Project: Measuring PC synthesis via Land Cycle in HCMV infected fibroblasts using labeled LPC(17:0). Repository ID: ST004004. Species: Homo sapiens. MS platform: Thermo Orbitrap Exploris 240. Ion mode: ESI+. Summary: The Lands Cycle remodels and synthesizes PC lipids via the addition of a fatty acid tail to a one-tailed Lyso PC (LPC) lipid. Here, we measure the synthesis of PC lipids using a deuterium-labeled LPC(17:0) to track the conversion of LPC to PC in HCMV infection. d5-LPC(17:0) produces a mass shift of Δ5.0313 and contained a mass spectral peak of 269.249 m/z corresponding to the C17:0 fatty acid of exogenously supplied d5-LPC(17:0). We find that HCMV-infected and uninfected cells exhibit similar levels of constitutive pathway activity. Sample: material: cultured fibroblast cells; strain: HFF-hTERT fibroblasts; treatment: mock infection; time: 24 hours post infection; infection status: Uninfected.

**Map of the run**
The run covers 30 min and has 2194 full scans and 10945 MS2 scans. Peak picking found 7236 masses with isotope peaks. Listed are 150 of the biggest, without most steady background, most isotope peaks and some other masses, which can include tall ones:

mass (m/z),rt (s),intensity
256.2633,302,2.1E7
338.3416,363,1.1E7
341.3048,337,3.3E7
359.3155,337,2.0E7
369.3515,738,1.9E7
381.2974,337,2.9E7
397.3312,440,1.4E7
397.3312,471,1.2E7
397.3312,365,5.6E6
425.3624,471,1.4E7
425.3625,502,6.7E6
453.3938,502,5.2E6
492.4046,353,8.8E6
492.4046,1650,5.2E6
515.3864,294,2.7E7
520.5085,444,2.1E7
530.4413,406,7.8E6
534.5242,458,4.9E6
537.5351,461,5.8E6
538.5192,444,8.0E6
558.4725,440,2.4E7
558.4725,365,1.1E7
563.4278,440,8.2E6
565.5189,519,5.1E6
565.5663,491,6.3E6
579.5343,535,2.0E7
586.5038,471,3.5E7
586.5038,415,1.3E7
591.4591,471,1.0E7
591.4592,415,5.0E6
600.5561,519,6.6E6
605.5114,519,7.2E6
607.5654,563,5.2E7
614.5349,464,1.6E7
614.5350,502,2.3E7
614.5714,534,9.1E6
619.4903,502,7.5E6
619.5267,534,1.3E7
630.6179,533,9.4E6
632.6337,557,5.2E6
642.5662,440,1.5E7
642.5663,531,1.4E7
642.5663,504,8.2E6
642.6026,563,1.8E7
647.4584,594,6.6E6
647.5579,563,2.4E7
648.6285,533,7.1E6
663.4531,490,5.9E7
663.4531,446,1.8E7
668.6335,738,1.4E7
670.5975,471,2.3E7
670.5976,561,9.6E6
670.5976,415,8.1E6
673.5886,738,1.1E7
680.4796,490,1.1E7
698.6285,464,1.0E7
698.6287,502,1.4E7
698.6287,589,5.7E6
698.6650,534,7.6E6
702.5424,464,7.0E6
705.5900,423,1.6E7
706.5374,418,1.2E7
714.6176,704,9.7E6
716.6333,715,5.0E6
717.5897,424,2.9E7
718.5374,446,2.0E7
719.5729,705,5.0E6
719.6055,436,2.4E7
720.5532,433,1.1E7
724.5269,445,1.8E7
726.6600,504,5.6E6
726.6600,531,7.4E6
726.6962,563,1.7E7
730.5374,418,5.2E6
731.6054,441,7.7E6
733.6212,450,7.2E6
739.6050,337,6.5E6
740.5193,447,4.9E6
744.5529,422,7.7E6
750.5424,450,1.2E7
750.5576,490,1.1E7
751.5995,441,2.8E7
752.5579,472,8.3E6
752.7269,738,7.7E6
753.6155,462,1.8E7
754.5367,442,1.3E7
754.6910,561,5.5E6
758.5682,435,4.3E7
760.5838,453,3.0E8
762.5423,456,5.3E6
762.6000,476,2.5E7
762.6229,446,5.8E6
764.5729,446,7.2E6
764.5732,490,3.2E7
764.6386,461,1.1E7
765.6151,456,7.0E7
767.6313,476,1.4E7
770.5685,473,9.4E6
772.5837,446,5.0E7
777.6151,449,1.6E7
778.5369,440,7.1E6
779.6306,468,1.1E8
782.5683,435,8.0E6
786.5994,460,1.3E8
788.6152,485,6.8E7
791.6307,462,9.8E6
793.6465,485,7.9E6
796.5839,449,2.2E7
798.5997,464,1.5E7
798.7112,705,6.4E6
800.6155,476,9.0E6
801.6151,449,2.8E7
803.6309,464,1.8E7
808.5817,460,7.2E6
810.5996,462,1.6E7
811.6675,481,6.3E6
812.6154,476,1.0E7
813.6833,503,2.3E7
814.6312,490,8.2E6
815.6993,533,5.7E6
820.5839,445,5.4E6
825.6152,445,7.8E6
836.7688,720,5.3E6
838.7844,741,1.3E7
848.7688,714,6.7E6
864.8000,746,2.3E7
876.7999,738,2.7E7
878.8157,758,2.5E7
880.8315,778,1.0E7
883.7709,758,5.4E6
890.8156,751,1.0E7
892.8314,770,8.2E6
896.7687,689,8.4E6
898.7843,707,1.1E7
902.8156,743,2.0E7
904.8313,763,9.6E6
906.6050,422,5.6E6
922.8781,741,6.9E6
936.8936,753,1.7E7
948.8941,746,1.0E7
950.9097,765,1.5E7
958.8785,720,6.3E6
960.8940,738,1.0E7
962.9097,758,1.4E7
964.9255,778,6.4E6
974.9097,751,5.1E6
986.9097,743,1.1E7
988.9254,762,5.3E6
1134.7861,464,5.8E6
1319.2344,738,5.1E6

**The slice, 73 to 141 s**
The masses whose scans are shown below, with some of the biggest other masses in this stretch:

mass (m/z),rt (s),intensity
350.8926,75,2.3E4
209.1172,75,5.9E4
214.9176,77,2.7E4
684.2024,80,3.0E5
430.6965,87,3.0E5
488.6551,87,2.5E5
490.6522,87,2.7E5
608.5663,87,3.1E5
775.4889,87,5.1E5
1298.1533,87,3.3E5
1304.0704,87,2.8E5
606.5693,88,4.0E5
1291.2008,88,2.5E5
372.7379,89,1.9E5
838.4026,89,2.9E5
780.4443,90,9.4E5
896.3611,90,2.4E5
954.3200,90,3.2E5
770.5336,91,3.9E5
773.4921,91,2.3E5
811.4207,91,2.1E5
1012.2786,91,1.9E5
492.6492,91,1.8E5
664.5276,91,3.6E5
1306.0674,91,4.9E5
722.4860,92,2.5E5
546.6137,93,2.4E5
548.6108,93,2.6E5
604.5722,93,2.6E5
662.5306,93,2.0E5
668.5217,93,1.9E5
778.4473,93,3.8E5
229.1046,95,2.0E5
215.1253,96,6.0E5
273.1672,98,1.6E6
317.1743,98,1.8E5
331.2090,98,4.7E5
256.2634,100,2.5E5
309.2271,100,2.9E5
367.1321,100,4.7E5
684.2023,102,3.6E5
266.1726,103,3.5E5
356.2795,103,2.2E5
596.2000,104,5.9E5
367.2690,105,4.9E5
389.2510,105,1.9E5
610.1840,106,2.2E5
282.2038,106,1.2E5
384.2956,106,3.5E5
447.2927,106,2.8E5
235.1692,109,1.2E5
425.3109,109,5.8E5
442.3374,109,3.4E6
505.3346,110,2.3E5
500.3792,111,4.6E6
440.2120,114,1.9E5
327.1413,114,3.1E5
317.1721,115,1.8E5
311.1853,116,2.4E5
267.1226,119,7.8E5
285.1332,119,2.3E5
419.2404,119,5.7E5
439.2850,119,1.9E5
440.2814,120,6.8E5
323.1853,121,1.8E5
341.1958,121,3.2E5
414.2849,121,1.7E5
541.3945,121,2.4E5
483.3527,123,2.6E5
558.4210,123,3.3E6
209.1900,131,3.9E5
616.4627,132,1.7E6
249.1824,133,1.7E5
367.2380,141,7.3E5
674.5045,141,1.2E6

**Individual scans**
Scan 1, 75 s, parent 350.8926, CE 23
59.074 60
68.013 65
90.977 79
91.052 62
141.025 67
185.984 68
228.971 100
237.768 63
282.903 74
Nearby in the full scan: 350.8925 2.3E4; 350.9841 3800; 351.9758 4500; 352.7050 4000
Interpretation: Likely inorganic or metal-containing ion. A better scan would help confirm this.

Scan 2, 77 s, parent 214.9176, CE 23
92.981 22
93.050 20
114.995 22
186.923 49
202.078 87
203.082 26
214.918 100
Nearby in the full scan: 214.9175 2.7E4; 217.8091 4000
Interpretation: Best ion formula, uncertain: C5HClNaO4S+. A better scan would help confirm this.

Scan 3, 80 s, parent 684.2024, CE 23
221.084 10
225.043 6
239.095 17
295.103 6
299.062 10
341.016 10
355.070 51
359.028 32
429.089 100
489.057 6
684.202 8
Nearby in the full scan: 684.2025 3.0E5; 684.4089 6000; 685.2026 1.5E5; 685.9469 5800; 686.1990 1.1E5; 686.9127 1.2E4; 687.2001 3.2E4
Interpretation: Likely siloxane background ion.

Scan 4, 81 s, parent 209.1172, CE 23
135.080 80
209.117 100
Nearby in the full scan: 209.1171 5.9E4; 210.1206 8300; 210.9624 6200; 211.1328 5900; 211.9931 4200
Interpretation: Best ion formula, uncertain: C12H17O3+.
Peaks:
m/z 135.080 C9H11O+ loss of C3H6O2
m/z 209.117 precursor

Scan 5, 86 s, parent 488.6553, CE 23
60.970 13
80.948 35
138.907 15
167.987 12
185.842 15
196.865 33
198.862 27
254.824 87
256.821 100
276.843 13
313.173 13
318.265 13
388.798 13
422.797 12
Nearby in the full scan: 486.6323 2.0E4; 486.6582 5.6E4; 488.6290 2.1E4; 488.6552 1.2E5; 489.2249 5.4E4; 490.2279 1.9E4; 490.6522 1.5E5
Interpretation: Likely inorganic or metal-containing ion.

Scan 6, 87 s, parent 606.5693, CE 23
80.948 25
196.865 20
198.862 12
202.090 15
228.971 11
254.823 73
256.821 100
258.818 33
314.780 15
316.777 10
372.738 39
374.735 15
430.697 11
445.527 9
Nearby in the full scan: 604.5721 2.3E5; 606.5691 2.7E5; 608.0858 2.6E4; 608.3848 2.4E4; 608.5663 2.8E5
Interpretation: Likely inorganic or metal-containing ion.

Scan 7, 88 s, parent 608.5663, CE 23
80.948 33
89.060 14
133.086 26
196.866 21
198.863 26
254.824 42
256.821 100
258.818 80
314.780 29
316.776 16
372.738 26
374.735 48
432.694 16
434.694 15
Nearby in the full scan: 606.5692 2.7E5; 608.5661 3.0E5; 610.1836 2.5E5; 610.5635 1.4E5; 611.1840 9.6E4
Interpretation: Likely inorganic or metal-containing ion.

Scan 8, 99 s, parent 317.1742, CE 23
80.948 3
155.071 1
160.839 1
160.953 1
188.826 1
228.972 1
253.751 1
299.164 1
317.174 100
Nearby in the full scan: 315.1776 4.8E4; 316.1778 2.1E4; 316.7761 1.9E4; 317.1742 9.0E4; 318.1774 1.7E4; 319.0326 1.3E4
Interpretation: Composition C19H25O4+; not identified further. A better scan would help confirm this.

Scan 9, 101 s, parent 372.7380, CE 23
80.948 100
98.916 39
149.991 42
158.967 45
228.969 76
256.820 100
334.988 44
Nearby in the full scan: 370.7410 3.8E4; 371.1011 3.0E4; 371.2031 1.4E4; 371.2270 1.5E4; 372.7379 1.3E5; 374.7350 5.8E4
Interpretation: Likely inorganic or metal-containing ion.

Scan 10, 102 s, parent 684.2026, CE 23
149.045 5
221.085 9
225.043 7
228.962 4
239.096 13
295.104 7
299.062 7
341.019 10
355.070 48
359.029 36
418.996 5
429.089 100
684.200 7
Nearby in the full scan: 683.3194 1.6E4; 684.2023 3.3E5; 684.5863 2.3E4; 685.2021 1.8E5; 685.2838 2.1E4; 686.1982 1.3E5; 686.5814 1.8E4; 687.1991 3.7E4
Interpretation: Likely siloxane background ion.

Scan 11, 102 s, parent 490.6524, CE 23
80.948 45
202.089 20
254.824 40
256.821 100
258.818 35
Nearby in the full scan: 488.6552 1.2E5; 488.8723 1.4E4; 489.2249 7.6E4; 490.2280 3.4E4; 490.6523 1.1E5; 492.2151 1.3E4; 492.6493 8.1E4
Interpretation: Likely inorganic or metal-containing ion.

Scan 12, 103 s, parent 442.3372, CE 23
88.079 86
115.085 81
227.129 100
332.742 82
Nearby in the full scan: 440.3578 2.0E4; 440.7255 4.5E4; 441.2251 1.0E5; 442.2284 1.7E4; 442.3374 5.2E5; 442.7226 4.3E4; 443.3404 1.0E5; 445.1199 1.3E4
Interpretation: Best ion formula, uncertain: C21H48NO8+. A better scan would help confirm this.

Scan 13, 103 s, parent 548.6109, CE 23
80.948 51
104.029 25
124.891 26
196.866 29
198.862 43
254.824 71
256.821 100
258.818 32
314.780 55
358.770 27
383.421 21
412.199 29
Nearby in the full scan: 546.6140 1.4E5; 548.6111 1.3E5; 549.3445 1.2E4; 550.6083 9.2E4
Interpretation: Likely inorganic or metal-containing ion.

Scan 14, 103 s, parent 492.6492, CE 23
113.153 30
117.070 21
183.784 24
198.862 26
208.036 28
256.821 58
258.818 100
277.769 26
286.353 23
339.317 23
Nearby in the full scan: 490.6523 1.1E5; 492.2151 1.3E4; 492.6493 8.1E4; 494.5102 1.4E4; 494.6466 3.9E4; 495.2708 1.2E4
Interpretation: Likely inorganic or metal-containing ion. A better scan would help confirm this.

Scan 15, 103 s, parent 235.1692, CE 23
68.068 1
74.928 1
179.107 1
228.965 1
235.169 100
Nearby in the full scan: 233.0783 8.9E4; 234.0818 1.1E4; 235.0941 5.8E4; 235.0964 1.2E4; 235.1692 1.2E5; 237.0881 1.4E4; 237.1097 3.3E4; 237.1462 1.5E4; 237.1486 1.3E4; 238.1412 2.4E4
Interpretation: Best ion formula, uncertain: C15H23O2+.

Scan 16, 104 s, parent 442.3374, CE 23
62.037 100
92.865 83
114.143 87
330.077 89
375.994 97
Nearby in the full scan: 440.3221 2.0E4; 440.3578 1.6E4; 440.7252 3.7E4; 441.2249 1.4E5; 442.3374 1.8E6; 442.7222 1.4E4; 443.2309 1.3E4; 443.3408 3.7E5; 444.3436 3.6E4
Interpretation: Best ion formula, uncertain: C21H48NO8+. A better scan would help confirm this. Some main peaks are unassigned, so the spectrum may be mixed.

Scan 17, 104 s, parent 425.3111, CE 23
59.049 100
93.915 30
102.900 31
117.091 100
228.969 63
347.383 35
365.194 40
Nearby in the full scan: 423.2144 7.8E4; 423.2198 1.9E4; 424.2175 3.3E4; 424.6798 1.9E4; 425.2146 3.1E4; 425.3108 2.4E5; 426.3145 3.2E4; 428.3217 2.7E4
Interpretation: Likely PPG (7), CC(O)COC(C)COC(C)COC(C)COC(C)COC(C)COC(C)CO (C21H44O8, [M+H]+).
Peaks:
m/z 59.049 C3H7O+
m/z 117.091 C6H13O2+
Structure candidates for C21H44O8 [M+H]+, most likely first:
PPG (7), CC(O)COC(C)COC(C)COC(C)COC(C)COC(C)COC(C)CO (85%)
something else (15%)

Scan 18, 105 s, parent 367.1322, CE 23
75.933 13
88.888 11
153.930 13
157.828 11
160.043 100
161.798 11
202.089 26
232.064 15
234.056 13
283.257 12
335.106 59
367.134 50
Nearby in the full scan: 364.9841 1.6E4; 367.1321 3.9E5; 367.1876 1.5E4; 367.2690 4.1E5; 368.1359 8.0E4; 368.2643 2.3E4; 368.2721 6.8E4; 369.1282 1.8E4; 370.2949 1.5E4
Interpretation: [M+H]+ of C17H22N2O5S; best candidate, uncertain: COC(=O)C(NC(=O)Cc1ccccc1)C1NC(C(=O)O)C(C)(C)S1. A better scan would help confirm this. The spectrum may be mixed.
Peaks:
m/z 160.043 C6H10NO2S+
m/z 202.089 C9H16NO2S+
m/z 232.064 C9H14NO4S+
m/z 335.106 C16H19N2O4S+ loss of CH4O
m/z 367.134 precursor
Structure candidates for C17H22N2O5S [M+H]+, most likely first:
COC(=O)C(NC(=O)Cc1ccccc1)C1NC(C(=O)O)C(C)(C)S1 (67%)
something else (33%)

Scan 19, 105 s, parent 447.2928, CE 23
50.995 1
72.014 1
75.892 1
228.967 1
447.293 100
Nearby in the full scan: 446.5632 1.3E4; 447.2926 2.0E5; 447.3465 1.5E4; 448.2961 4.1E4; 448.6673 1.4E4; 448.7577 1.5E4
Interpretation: Comes out with scan 17, and together they fit one molecule, C21H44O8, as [M+H]+ there and [M+Na]+ here. That would make the ion C21H44NaO8+.

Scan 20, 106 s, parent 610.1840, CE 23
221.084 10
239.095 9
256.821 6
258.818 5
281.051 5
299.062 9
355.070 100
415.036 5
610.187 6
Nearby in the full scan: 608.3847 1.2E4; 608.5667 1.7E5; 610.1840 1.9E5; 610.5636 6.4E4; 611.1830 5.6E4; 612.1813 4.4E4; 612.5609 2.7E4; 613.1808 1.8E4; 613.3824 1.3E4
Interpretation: Likely siloxane background ion.

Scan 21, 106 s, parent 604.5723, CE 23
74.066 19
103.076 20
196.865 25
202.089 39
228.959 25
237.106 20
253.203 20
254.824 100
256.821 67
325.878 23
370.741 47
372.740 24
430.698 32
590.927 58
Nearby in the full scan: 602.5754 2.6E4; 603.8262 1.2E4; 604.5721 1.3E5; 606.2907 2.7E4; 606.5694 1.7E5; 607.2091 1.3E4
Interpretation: Likely inorganic or metal-containing ion.

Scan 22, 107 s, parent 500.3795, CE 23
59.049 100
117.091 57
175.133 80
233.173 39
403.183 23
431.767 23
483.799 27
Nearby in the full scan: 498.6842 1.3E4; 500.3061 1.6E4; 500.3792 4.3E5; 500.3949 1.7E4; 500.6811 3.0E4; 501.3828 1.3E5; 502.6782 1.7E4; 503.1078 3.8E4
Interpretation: PPG (8), CC(O)COC(C)COC(C)COC(C)COC(C)COC(C)COC(C)COC(C)CO; C24H50O9, [M+NH4]+. No standard was run. Class: Organooxygen compounds.
Peaks:
m/z 59.049 C3H7O+
m/z 117.091 C6H13O2+
m/z 175.133 C9H19O3+
Structure candidates for C24H50O9 [M+NH4]+, most likely first:
PPG (8), CC(O)COC(C)COC(C)COC(C)COC(C)COC(C)COC(C)COC(C)CO (90%)
something else (10%)

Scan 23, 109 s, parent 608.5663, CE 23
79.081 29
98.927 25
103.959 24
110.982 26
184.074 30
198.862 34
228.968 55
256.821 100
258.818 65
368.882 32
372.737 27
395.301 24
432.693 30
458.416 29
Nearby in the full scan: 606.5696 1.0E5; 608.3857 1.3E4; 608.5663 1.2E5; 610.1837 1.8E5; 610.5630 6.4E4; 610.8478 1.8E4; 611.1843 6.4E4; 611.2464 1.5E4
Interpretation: Likely inorganic or metal-containing ion.

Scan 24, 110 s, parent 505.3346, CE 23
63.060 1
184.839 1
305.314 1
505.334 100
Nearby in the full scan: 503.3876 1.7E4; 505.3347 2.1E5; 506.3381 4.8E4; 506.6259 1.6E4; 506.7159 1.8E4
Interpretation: Elutes with scan 22, and together they fit one molecule, C24H50O9, as [M+NH4]+ there and [M+Na]+ here. That would make the ion C24H50NaO9+.

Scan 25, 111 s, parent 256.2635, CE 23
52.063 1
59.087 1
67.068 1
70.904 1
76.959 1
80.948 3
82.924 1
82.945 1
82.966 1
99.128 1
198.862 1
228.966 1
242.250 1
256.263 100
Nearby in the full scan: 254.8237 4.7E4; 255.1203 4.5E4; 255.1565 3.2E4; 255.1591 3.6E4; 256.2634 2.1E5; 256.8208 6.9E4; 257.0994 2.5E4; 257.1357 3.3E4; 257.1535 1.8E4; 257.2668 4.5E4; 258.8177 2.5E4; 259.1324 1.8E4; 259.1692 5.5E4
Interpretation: Best ion formula, uncertain: C16H34NO+. A better scan would help confirm this.

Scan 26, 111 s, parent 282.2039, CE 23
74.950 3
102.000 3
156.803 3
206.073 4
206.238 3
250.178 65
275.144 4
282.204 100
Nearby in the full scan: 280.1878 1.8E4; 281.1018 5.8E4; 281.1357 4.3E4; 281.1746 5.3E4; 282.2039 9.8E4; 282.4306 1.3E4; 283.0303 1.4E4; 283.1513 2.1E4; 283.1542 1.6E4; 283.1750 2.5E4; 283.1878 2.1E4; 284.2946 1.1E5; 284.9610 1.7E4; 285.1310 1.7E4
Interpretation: Best ion formula, uncertain: C14H29NNaO3+. A better scan would help confirm this.
Peaks:
m/z 250.178 C13H25NNaO2+ loss of CH4O
m/z 282.204 precursor

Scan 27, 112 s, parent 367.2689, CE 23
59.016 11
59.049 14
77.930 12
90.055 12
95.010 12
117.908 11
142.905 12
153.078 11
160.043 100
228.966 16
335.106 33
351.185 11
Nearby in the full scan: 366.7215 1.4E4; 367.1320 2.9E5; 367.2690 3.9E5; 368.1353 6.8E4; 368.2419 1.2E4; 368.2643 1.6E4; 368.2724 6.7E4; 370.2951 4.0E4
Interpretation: Unknown.

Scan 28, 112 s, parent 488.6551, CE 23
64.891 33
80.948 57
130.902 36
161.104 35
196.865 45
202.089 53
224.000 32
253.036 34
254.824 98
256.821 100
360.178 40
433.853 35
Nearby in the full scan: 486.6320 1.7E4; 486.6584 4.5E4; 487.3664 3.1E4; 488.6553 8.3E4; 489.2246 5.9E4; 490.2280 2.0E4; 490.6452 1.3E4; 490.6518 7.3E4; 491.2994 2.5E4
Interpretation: Likely inorganic or metal-containing ion.

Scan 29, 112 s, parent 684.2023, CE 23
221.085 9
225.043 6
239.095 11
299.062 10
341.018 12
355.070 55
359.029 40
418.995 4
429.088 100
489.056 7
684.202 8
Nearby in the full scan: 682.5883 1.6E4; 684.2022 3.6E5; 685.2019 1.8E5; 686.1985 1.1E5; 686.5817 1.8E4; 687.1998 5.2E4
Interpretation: Likely siloxane background ion.

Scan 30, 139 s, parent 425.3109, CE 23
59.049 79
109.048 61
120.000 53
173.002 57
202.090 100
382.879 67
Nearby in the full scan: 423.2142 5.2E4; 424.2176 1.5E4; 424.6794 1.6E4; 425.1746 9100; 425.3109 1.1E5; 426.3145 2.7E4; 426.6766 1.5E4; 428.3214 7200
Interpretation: Best ion formula, uncertain: C21H45O8+. A better scan would help confirm this.

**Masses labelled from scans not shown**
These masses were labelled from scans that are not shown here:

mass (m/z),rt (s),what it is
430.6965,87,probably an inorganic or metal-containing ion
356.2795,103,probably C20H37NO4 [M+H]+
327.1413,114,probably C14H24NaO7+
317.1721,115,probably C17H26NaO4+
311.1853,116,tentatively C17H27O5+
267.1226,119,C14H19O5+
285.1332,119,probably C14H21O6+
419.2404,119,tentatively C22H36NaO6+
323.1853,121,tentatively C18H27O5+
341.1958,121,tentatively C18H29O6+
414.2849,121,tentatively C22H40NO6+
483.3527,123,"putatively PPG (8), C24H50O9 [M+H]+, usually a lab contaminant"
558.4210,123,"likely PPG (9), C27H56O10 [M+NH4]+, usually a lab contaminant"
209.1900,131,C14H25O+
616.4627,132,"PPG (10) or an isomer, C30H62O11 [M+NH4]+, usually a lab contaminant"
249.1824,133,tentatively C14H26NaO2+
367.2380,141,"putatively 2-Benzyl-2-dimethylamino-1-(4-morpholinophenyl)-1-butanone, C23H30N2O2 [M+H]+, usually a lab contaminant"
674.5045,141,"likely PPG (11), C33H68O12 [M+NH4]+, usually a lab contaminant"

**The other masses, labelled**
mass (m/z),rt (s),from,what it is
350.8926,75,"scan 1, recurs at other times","probably an inorganic or metal-containing ion (perhaps background, or a peak's tail)"
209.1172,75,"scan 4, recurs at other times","tentatively C12H17O3+ (perhaps background, or a peak's tail)"
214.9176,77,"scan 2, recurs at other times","tentatively C5HClNaO4S+ (perhaps background, or a peak's tail)"
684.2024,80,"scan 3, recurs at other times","probably a siloxane background ion (perhaps background, or a peak's tail)"
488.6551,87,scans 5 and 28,probably an inorganic or metal-containing ion
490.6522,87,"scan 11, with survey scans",probably an isotope peak of 488.6551
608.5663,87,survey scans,probably an isotope peak of 606.5693
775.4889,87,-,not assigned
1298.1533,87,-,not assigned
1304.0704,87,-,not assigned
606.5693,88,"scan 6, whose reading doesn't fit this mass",not assigned
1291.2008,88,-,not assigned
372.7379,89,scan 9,probably an inorganic or metal-containing ion
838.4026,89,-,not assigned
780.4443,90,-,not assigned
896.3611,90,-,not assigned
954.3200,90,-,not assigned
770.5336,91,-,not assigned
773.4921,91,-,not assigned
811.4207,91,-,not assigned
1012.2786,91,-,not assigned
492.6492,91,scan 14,probably an inorganic or metal-containing ion
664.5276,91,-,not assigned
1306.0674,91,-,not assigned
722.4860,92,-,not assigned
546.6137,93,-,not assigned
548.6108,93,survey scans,probably an isotope peak of 546.6137
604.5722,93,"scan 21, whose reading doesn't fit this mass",not assigned
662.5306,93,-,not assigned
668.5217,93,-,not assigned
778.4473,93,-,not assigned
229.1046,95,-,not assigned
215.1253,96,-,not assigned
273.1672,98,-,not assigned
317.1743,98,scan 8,probably C19H25O4+
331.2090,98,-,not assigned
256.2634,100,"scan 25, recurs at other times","tentatively C16H34NO+ (perhaps background, or a peak's tail)"
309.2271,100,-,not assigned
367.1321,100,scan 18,"tentatively COC(=O)C(NC(=O)Cc1ccccc1)C1NC(C(=O)O)C(C)(C)S1, C17H22N2O5S [M+H]+ (the spectrum may be mixed)"
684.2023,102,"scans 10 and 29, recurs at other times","probably a siloxane background ion (perhaps background, or a peak's tail)"
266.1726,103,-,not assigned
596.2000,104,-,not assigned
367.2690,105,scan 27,not assigned
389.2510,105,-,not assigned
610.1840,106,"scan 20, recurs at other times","probably a siloxane background ion (perhaps background, or a peak's tail)"
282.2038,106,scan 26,tentatively C14H29NNaO3+
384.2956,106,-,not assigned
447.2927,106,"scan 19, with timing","probably [M+Na]+ of the molecule that gives 425.3109 (likely PPG (7)), usually a lab contaminant"
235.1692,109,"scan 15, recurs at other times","tentatively C15H23O2+ (perhaps background, or a peak's tail)"
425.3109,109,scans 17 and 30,"likely PPG (7), C21H44O8 [M+H]+, usually a lab contaminant"
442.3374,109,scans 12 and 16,tentatively C21H48NO8+
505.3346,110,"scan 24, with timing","probably [M+Na]+ of the molecule that gives 500.3792 (PPG (8)), usually a lab contaminant"
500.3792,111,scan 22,"PPG (8), C24H50O9 [M+NH4]+, usually a lab contaminant"
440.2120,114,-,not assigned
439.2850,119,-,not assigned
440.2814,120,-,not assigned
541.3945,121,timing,"probably [M+H]+ of the molecule that gives 558.4210 (likely PPG (9)), usually a lab contaminant"

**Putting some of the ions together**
- At 109 s, 2 masses probably come from one molecule, likely PPG (7) (C21H44O8), usually a lab contaminant: 425.3109 [M+H]+ and 447.2927 [M+Na]+.
- At 111 s, 2 masses probably come from one molecule, PPG (8) (C24H50O9), usually a lab contaminant: 500.3792 [M+NH4]+ and 505.3346 [M+Na]+.
- At 123 s, 2 masses probably come from one molecule, likely PPG (9) (C27H56O10), usually a lab contaminant: 558.4210 [M+NH4]+ and 541.3945 [M+H]+.